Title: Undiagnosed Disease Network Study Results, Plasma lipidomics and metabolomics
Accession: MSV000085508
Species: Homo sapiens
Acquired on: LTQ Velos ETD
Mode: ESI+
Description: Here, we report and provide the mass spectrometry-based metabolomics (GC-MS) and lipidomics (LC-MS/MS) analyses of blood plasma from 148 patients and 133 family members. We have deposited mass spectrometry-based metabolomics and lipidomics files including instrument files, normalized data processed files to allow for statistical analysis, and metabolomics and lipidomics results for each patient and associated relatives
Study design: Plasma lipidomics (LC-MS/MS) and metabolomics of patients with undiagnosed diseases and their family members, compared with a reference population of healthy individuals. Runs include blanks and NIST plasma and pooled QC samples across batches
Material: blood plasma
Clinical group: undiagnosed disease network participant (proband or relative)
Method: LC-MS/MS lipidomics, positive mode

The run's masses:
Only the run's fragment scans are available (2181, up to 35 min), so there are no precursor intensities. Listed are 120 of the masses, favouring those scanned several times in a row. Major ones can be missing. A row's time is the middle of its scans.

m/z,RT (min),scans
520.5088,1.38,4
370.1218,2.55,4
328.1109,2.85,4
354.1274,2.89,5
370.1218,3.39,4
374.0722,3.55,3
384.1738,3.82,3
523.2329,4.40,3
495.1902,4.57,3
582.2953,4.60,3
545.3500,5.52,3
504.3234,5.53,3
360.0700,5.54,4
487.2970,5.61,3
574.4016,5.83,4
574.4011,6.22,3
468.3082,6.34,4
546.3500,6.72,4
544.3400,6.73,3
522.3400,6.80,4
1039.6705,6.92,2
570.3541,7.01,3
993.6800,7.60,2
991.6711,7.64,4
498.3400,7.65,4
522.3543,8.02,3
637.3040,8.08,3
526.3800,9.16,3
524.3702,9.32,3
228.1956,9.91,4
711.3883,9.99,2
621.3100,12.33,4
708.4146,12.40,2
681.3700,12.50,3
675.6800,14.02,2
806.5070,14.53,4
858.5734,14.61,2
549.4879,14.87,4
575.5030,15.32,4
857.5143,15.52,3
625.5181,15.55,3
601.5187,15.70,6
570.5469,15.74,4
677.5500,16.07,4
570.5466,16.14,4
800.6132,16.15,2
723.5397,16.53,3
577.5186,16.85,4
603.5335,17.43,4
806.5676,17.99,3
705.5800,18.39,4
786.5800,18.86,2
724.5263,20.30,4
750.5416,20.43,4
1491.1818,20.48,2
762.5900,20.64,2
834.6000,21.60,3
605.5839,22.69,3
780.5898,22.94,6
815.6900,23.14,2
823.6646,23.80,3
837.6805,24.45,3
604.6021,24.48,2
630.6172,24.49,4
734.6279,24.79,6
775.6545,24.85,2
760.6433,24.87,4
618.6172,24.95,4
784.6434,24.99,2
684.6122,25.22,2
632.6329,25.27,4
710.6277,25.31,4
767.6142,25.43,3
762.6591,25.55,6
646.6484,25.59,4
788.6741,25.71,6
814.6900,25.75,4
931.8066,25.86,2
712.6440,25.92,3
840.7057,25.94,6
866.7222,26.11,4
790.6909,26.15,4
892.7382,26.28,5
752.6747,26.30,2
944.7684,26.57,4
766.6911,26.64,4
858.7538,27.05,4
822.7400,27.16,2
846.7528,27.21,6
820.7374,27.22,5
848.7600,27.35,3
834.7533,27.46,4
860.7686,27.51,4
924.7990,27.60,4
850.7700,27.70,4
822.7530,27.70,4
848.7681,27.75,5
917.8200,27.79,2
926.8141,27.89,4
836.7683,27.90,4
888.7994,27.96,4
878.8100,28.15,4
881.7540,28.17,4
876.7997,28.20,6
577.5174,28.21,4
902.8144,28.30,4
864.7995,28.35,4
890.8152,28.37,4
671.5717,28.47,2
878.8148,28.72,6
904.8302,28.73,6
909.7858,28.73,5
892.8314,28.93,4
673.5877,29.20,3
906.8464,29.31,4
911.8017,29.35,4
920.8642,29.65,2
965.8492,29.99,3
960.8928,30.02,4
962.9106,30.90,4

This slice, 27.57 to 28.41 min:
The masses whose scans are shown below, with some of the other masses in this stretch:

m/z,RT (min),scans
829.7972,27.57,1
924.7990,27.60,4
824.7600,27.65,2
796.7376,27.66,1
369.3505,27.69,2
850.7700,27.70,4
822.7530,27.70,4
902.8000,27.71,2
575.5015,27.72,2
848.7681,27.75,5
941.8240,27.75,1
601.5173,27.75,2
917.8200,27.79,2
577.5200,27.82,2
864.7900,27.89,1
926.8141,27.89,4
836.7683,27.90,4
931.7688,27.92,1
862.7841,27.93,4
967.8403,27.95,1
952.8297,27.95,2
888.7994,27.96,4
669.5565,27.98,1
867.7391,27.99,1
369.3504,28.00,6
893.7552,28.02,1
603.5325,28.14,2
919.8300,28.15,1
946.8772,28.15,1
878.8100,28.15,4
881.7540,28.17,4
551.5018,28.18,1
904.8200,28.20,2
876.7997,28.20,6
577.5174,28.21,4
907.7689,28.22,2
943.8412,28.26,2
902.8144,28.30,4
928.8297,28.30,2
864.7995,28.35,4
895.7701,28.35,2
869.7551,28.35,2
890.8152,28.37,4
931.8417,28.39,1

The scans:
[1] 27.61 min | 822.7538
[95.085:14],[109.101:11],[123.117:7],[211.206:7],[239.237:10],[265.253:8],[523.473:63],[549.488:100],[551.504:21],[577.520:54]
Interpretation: Level 3: TG 48:1 | C51H96O6 | [M+NH4]+.
Assigned peaks:
577.520 C37H69O4+
551.504 C35H67O4+
549.488 C35H65O4+
523.473 C33H63O4+
265.253 C18H33O+
239.237 C16H31O+
211.206 C14H27O+
123.117 C9H15+
109.101 C8H13+
95.085 C7H11+

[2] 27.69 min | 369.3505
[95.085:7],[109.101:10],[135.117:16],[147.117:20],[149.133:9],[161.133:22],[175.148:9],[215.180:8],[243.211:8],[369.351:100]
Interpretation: Composition C27H45+; not identified further. Estimated probability 1.00. Likely class: Steroids and steroid derivatives.
Assigned peaks:
369.351 precursor
243.211 C18H27+
215.180 C16H23+
175.148 C13H19+
161.133 C12H17+
149.133 C11H17+
147.117 C11H15+
135.117 C10H15+
109.101 C8H13+
95.085 C7H11+

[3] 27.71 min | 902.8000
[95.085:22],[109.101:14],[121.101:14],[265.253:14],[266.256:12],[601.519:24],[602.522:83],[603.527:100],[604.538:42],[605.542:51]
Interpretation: Low-mass fragments fit 121.101 C9H13+, 109.101 C8H13+, 95.085 C7H11+. Formula: undetermined. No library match.

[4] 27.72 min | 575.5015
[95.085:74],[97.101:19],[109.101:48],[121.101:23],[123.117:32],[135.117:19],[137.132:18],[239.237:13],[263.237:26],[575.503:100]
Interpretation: Likely formula C37H68O5 ([M+H-H2O]+, ion C37H67O4+). Estimated probability 0.95. Likely class: Glycerolipids.
Assigned peaks:
575.503 precursor
263.237 C18H31O+
239.237 C16H31O+
137.132 C10H17+
135.117 C10H15+
123.117 C9H15+
121.101 C9H13+
109.101 C8H13+
97.101 C7H13+
95.085 C7H11+

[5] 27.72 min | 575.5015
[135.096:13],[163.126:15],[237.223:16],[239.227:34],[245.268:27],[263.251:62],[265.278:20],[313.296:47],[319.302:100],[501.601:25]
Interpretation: Composition C37H67O4+; not identified further. A better scan would help confirm this.

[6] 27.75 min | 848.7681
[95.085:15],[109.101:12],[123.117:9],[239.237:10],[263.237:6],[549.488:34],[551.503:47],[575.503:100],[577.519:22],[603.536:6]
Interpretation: Level 3: TG 50:2 | C53H98O6 | [M+NH4]+.
Assigned peaks:
603.536 C39H71O4+
577.519 C37H69O4+
575.503 C37H67O4+
551.503 C35H67O4+
549.488 C35H65O4+
263.237 C18H31O+
239.237 C16H31O+
123.117 C9H15+
109.101 C8H13+
95.085 C7H11+

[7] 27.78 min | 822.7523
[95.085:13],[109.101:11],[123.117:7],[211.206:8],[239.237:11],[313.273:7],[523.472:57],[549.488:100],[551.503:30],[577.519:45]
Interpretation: Lipid: TG 48:1 (C51H96O6, [M+NH4]+).
Assigned peaks:
577.519 C37H69O4+
551.503 C35H67O4+
549.488 C35H65O4+
523.472 C33H63O4+
313.273 C19H37O3+
239.237 C16H31O+
211.206 C14H27O+
123.117 C9H15+
109.101 C8H13+
95.085 C7H11+

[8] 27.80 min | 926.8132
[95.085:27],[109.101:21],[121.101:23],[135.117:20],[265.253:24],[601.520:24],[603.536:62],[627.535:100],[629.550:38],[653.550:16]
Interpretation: triacylglycerol; TG 56:5; C59H104O6; [M+NH4]+.
Assigned peaks:
653.550 C43H73O4+
629.550 C41H73O4+
627.535 C41H71O4+
603.536 C39H71O4+
601.520 C39H69O4+
265.253 C18H33O+
135.117 C10H15+
121.101 C9H13+
109.101 C8H13+
95.085 C7H11+

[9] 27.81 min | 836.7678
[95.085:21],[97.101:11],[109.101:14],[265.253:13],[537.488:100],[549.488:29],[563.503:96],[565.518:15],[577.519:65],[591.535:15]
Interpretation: triacylglycerol; TG 49:1; C52H98O6; [M+NH4]+.
Assigned peaks:
591.535 C38H71O4+
577.519 C37H69O4+
565.518 C36H69O4+
563.503 C36H67O4+
549.488 C35H65O4+
537.488 C34H65O4+
265.253 C18H33O+
109.101 C8H13+
97.101 C7H13+
95.085 C7H11+

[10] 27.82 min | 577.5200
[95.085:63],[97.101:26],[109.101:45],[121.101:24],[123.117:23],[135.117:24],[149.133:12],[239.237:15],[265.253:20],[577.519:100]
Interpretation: Composition C37H69O4+; not identified further. Estimated probability 1.00.
Assigned peaks:
577.519 precursor
265.253 C18H33O+
239.237 C16H31O+
149.133 C11H17+
135.117 C10H15+
123.117 C9H15+
121.101 C9H13+
109.101 C8H13+
97.101 C7H13+
95.085 C7H11+

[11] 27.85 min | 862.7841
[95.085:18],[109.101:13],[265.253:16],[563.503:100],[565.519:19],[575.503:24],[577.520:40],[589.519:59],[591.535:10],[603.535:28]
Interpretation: Level 3: TG 51:2 | C54H100O6 | [M+NH4]+.
Assigned peaks:
603.535 C39H71O4+
591.535 C38H71O4+
589.519 C38H69O4+
577.520 C37H69O4+
575.503 C37H67O4+
565.519 C36H69O4+
563.503 C36H67O4+
265.253 C18H33O+
109.101 C8H13+
95.085 C7H11+

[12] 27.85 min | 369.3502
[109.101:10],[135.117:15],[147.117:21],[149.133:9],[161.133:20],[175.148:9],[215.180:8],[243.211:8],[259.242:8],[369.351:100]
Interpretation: Composition C27H45+; not identified further. Estimated probability 1.00. Likely class: Steroids and steroid derivatives.
Assigned peaks:
369.351 precursor
259.242 C19H31+
243.211 C18H27+
215.180 C16H23+
175.148 C13H19+
161.133 C12H17+
149.133 C11H17+
147.117 C11H15+
135.117 C10H15+
109.101 C8H13+

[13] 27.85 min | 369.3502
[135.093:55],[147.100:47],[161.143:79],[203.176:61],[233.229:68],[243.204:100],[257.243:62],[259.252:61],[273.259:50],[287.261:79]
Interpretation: Composition C27H45+; not identified further. A better scan would help confirm this. Some main peaks are unassigned, so the spectrum may be mixed.

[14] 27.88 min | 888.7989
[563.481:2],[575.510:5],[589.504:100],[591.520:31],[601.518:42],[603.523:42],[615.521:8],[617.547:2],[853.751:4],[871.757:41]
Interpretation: Composition C56H106NO6+; not identified further. Estimated probability 0.98.
Assigned peaks:
603.523 C38H69NO4+•
601.518 C39H69O4+
591.520 C37H69NO4+•
589.504 C37H67NO4+•

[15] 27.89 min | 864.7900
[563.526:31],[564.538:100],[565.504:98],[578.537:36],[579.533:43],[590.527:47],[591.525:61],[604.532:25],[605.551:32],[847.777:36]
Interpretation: Ion formula probably C54H104NO6+. The selected precursor is its M+2 isotope peak. Estimated probability 0.90.

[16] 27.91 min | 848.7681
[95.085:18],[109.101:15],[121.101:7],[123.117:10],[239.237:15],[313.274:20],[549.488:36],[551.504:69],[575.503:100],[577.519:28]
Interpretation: [M+NH4]+ of TG 50:2, C53H98O6 (rule-based lipid annotation).
Assigned peaks:
577.519 C37H69O4+
575.503 C37H67O4+
551.504 C35H67O4+
549.488 C35H65O4+
313.274 C19H37O3+
239.237 C16H31O+
123.117 C9H15+
121.101 C9H13+
109.101 C8H13+
95.085 C7H11+

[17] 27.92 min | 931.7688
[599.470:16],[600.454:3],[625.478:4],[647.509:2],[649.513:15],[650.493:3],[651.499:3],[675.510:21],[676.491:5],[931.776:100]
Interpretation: Comes out with scan 8, and together they fit one molecule, C59H104O6, as [M+NH4]+ there and [M+Na]+ here. That would make the ion C59H104NaO6+.

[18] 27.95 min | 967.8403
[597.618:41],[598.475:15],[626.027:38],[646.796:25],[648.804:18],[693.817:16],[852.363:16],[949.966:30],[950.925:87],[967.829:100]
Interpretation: Ion formula probably C61H111N2O6+. This ion alone may not settle the call.

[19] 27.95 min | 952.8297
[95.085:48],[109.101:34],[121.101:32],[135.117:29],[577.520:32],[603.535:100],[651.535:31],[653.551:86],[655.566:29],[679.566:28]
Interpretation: [M+NH4]+ of TG 58:6, C61H106O6 (rule-based lipid annotation). Sum composition; the individual chains are not resolved.
Assigned peaks:
679.566 C45H75O4+
655.566 C43H75O4+
653.551 C43H73O4+
651.535 C43H71O4+
603.535 C39H71O4+
577.520 C37H69O4+
135.117 C10H15+
121.101 C9H13+
109.101 C8H13+
95.085 C7H11+

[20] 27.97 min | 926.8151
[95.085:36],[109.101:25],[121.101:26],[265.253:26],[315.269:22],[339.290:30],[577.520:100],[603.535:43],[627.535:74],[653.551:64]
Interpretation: [M+NH4]+ of TG 56:5, C59H104O6 (rule-based lipid annotation).
Assigned peaks:
653.551 C43H73O4+
627.535 C41H71O4+
603.535 C39H71O4+
577.520 C37H69O4+
339.290 C21H39O3+
315.269 C22H35O+
265.253 C18H33O+
121.101 C9H13+
109.101 C8H13+
95.085 C7H11+

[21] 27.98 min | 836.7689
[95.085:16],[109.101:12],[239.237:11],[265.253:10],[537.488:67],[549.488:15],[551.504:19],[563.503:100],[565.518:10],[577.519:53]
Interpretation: Lipid: TG 49:1 (C52H98O6, [M+NH4]+).
Assigned peaks:
577.519 C37H69O4+
565.518 C36H69O4+
563.503 C36H67O4+
551.504 C35H67O4+
549.488 C35H65O4+
537.488 C34H65O4+
265.253 C18H33O+
239.237 C16H31O+
109.101 C8H13+
95.085 C7H11+

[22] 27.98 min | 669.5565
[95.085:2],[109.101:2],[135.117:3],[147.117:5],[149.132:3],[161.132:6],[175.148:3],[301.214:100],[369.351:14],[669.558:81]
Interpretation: A weak lead: CE 18:3, C45H74O2, [M+Na]+. Estimated probability 0.55.
Assigned peaks:
669.558 precursor
369.351 C27H45+
301.214 C18H30NaO2+
161.132 C12H17+
147.117 C11H15+

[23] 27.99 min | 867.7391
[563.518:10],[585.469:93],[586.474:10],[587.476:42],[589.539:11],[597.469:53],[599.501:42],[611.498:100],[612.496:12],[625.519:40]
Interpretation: Comes out with scan 11, and together they fit one molecule, C54H100O6, as [M+NH4]+ there and [M+Na]+ here. The ion is then C54H100NaO6+.

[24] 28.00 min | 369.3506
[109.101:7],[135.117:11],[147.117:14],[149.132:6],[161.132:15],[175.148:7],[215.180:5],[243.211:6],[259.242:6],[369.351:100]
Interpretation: Composition C27H45+; not identified further. Estimated probability 1.00. Likely class: Steroids and steroid derivatives.
Assigned peaks:
369.351 precursor
259.242 C19H31+
243.211 C18H27+
215.180 C16H23+
175.148 C13H19+
161.132 C12H17+
149.132 C11H17+
147.117 C11H15+
135.117 C10H15+
109.101 C8H13+

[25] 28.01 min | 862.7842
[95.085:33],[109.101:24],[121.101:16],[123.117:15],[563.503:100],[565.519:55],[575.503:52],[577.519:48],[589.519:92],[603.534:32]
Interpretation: triacylglycerol; TG 51:2; C54H100O6; [M+NH4]+.
Assigned peaks:
603.534 C39H71O4+
589.519 C38H69O4+
577.519 C37H69O4+
575.503 C37H67O4+
565.519 C36H69O4+
563.503 C36H67O4+
123.117 C9H15+
121.101 C9H13+
109.101 C8H13+
95.085 C7H11+

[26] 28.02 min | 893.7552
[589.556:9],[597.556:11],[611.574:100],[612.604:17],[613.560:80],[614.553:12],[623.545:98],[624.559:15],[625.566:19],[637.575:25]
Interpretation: Composition C56H102NaO6+; not identified further. A better scan would help confirm this.

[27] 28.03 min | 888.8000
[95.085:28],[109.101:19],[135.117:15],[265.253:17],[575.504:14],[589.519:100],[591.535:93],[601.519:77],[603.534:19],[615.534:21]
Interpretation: [M+NH4]+ of TG 53:3, C56H102O6 (rule-based lipid annotation). Sum composition; the individual chains are not resolved.
Assigned peaks:
615.534 C40H71O4+
603.534 C39H71O4+
601.519 C39H69O4+
591.535 C38H71O4+
589.519 C38H69O4+
575.504 C37H67O4+
265.253 C18H33O+
135.117 C10H15+
109.101 C8H13+
95.085 C7H11+

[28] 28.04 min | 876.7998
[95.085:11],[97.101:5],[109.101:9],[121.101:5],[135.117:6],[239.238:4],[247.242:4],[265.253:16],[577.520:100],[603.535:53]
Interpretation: Level 3: TG 52:2 | C55H102O6 | [M+NH4]+.
Assigned peaks:
603.535 C39H71O4+
577.520 C37H69O4+
265.253 C18H33O+
247.242 C18H31+
239.238 C16H31O+
135.117 C10H15+
121.101 C9H13+
109.101 C8H13+
97.101 C7H13+
95.085 C7H11+

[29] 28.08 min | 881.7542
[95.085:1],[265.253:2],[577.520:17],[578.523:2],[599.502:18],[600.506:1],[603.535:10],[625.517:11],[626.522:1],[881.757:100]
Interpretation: Comes out with scan 28, and together they fit one molecule, C55H102O6, as [M+NH4]+ there and [M+Na]+ here. That would make the ion C55H102NaO6+.
Assigned peaks:
881.757 precursor
625.517 C39H70NaO4+
603.535 C39H71O4+
577.520 C37H69O4+
265.253 C18H33O+
95.085 C7H11+

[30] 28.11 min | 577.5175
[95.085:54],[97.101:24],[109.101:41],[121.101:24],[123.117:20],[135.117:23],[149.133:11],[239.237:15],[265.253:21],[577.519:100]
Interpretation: Composition C37H69O4+; not identified further. Estimated probability 1.00. Likely class: Glycerolipids.
Assigned peaks:
577.519 precursor
265.253 C18H33O+
239.237 C16H31O+
149.133 C11H17+
135.117 C10H15+
123.117 C9H15+
121.101 C9H13+
109.101 C8H13+
97.101 C7H13+
95.085 C7H11+

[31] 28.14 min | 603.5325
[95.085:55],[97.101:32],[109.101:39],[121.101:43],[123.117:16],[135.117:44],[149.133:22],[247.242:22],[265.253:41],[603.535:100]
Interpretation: Composition C39H71O4+; not identified further. Estimated probability 1.00. Likely class: Glycerolipids.
Assigned peaks:
603.535 precursor
265.253 C18H33O+
247.242 C18H31+
149.133 C11H17+
135.117 C10H15+
123.117 C9H15+
121.101 C9H13+
109.101 C8H13+
97.101 C7H13+
95.085 C7H11+

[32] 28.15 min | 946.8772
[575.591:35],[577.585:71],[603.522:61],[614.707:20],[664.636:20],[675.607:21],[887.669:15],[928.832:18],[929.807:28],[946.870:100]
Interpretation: Ion formula probably C60H116NO6+.

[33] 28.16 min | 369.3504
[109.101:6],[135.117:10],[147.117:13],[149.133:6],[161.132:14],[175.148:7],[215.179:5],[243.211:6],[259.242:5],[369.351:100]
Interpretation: Composition C27H45+; not identified further. Estimated probability 1.00. Likely class: Steroids and steroid derivatives.
Assigned peaks:
369.351 precursor
259.242 C19H31+
243.211 C18H27+
215.179 C16H23+
175.148 C13H19+
161.132 C12H17+
149.133 C11H17+
147.117 C11H15+
135.117 C10H15+
109.101 C8H13+

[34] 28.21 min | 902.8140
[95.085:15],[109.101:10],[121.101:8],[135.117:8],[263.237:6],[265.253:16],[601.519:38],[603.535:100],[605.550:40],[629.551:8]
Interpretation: Lipid: TG 54:3 (C57H104O6, [M+NH4]+).
Assigned peaks:
629.551 C41H73O4+
605.550 C39H73O4+
603.535 C39H71O4+
601.519 C39H69O4+
265.253 C18H33O+
263.237 C18H31O+
135.117 C10H15+
121.101 C9H13+
109.101 C8H13+
95.085 C7H11+

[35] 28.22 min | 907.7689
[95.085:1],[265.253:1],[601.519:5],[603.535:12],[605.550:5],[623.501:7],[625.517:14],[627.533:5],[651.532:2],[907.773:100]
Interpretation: Comes out with scan 34, and together they fit one molecule, C57H104O6, as [M+NH4]+ there and [M+Na]+ here. The ion is then C57H104NaO6+.
Assigned peaks:
907.773 precursor
651.532 C41H72NaO4+
623.501 C39H68NaO4+
603.535 C39H71O4+
601.519 C39H69O4+
265.253 C18H33O+
95.085 C7H11+

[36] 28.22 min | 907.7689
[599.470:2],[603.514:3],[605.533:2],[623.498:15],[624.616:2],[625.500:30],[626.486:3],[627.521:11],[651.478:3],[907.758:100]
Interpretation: Elutes with scan 34, and the two masses fit one molecule, C57H104O6, as [M+NH4]+ there and [M+Na]+ here. So this ion is probably C57H104NaO6+.

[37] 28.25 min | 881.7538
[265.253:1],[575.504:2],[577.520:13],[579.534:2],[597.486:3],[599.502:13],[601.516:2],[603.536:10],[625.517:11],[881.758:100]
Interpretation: This mass peaks at the same time as that of scan 28, and the two masses fit one molecule, C55H102O6, as [M+NH4]+ there and [M+Na]+ here. The ion is then C55H102NaO6+.
Assigned peaks:
881.758 precursor
625.517 C39H70NaO4+
603.536 C39H71O4+
597.486 C37H66NaO4+
577.520 C37H69O4+
575.504 C37H67O4+
265.253 C18H33O+

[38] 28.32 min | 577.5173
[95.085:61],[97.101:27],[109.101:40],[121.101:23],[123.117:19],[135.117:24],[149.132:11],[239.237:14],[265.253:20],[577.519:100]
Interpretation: Composition C37H69O4+; not identified further. Estimated probability 1.00. Likely class: Glycerolipids.
Assigned peaks:
577.519 precursor
265.253 C18H33O+
239.237 C16H31O+
149.132 C11H17+
135.117 C10H15+
123.117 C9H15+
121.101 C9H13+
109.101 C8H13+
97.101 C7H13+
95.085 C7H11+

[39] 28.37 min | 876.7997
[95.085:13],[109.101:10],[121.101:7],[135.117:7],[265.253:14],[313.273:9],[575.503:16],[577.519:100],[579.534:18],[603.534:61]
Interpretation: Lipid: TG 52:2 (C55H102O6, [M+NH4]+).
Assigned peaks:
603.534 C39H71O4+
579.534 C37H71O4+
577.519 C37H69O4+
575.503 C37H67O4+
313.273 C19H37O3+
265.253 C18H33O+
135.117 C10H15+
121.101 C9H13+
109.101 C8H13+
95.085 C7H11+

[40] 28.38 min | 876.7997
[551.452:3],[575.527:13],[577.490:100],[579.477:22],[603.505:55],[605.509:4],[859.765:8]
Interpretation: Ion formula probably C55H106NO6+. Some main peaks are unassigned, so the spectrum may be mixed.

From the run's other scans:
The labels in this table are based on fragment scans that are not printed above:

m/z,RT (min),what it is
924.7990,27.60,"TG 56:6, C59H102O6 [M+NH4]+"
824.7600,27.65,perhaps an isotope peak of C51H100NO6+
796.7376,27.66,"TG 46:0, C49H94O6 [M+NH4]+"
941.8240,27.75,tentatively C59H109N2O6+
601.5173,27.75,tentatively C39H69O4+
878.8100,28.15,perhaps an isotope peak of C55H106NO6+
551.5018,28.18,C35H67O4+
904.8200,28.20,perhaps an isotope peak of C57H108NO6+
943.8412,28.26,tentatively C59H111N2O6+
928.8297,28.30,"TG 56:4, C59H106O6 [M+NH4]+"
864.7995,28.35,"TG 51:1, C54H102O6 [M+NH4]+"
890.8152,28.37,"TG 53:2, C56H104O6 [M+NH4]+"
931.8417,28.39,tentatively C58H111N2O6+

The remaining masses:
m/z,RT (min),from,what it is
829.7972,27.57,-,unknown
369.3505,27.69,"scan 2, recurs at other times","C27H45+ (perhaps background, or a peak's tail)"
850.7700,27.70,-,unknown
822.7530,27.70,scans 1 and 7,"TG 48:1, C51H96O6 [M+NH4]+"
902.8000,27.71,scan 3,unknown
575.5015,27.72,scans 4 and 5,probably C37H68O5 [M+H-H2O]+
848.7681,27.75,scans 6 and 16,"TG 50:2, C53H98O6 [M+NH4]+"
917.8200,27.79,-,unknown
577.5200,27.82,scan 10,C37H69O4+
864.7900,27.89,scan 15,perhaps an isotope peak of C54H104NO6+
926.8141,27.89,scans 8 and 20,"TG 56:5, C59H104O6 [M+NH4]+"
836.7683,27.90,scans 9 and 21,"TG 49:1, C52H98O6 [M+NH4]+"
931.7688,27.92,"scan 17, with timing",probably [M+Na]+ of the molecule that gives 926.8141 (TG 56:5)
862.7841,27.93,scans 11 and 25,"TG 51:2, C54H100O6 [M+NH4]+"
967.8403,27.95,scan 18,tentatively C61H111N2O6+
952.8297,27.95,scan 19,"TG 58:6, C61H106O6 [M+NH4]+"
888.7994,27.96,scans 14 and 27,"TG 53:3, C56H102O6 [M+NH4]+"
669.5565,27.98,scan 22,"tentatively CE 18:3, C45H74O2 [M+Na]+"
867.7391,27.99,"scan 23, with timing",probably [M+Na]+ of the molecule that gives 862.7841 (TG 51:2)
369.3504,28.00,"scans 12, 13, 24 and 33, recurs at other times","C27H45+ (perhaps background, or a peak's tail)"
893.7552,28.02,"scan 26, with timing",probably [M+Na]+ of the molecule that gives 888.7994 (TG 53:3)
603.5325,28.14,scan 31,C39H71O4+
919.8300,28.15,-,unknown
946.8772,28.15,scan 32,tentatively C60H116NO6+
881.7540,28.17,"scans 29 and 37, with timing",probably [M+Na]+ of the molecule that gives 876.7997 (TG 52:2)
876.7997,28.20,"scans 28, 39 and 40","TG 52:2, C55H102O6 [M+NH4]+"
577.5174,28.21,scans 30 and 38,C37H69O4+
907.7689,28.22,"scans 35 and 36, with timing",probably [M+Na]+ of the molecule that gives 902.8144 (TG 54:3)
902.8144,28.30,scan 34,"TG 54:3, C57H104O6 [M+NH4]+"
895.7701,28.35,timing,probably [M+Na]+ of the molecule that gives 890.8152 (TG 53:2)
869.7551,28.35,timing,probably [M+Na]+ of the molecule that gives 864.7995 (TG 51:1)

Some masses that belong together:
- At 27.89 min, 2 masses probably come from one molecule, TG 56:5 (C59H104O6): 926.8141 [M+NH4]+ and 931.7688 [M+Na]+.
- At 27.93 min, 2 masses probably come from one molecule, TG 51:2 (C54H100O6): 862.7841 [M+NH4]+ and 867.7391 [M+Na]+.
- At 27.96 min, 2 masses probably come from one molecule, TG 53:3 (C56H102O6): 888.7994 [M+NH4]+ and 893.7552 [M+Na]+.
- At 28.20 min, 2 masses probably come from one molecule, TG 52:2 (C55H102O6): 876.7997 [M+NH4]+ and 881.7540 [M+Na]+.
- At 28.30 min, 2 masses probably come from one molecule, TG 54:3 (C57H104O6): 902.8144 [M+NH4]+ and 907.7689 [M+Na]+.
- At 28.35 min, 2 masses probably come from one molecule, TG 51:1 (C54H102O6): 864.7995 [M+NH4]+ and 869.7551 [M+Na]+.
- At 28.37 min, 2 masses probably come from one molecule, TG 53:2 (C56H104O6): 890.8152 [M+NH4]+ and 895.7701 [M+Na]+.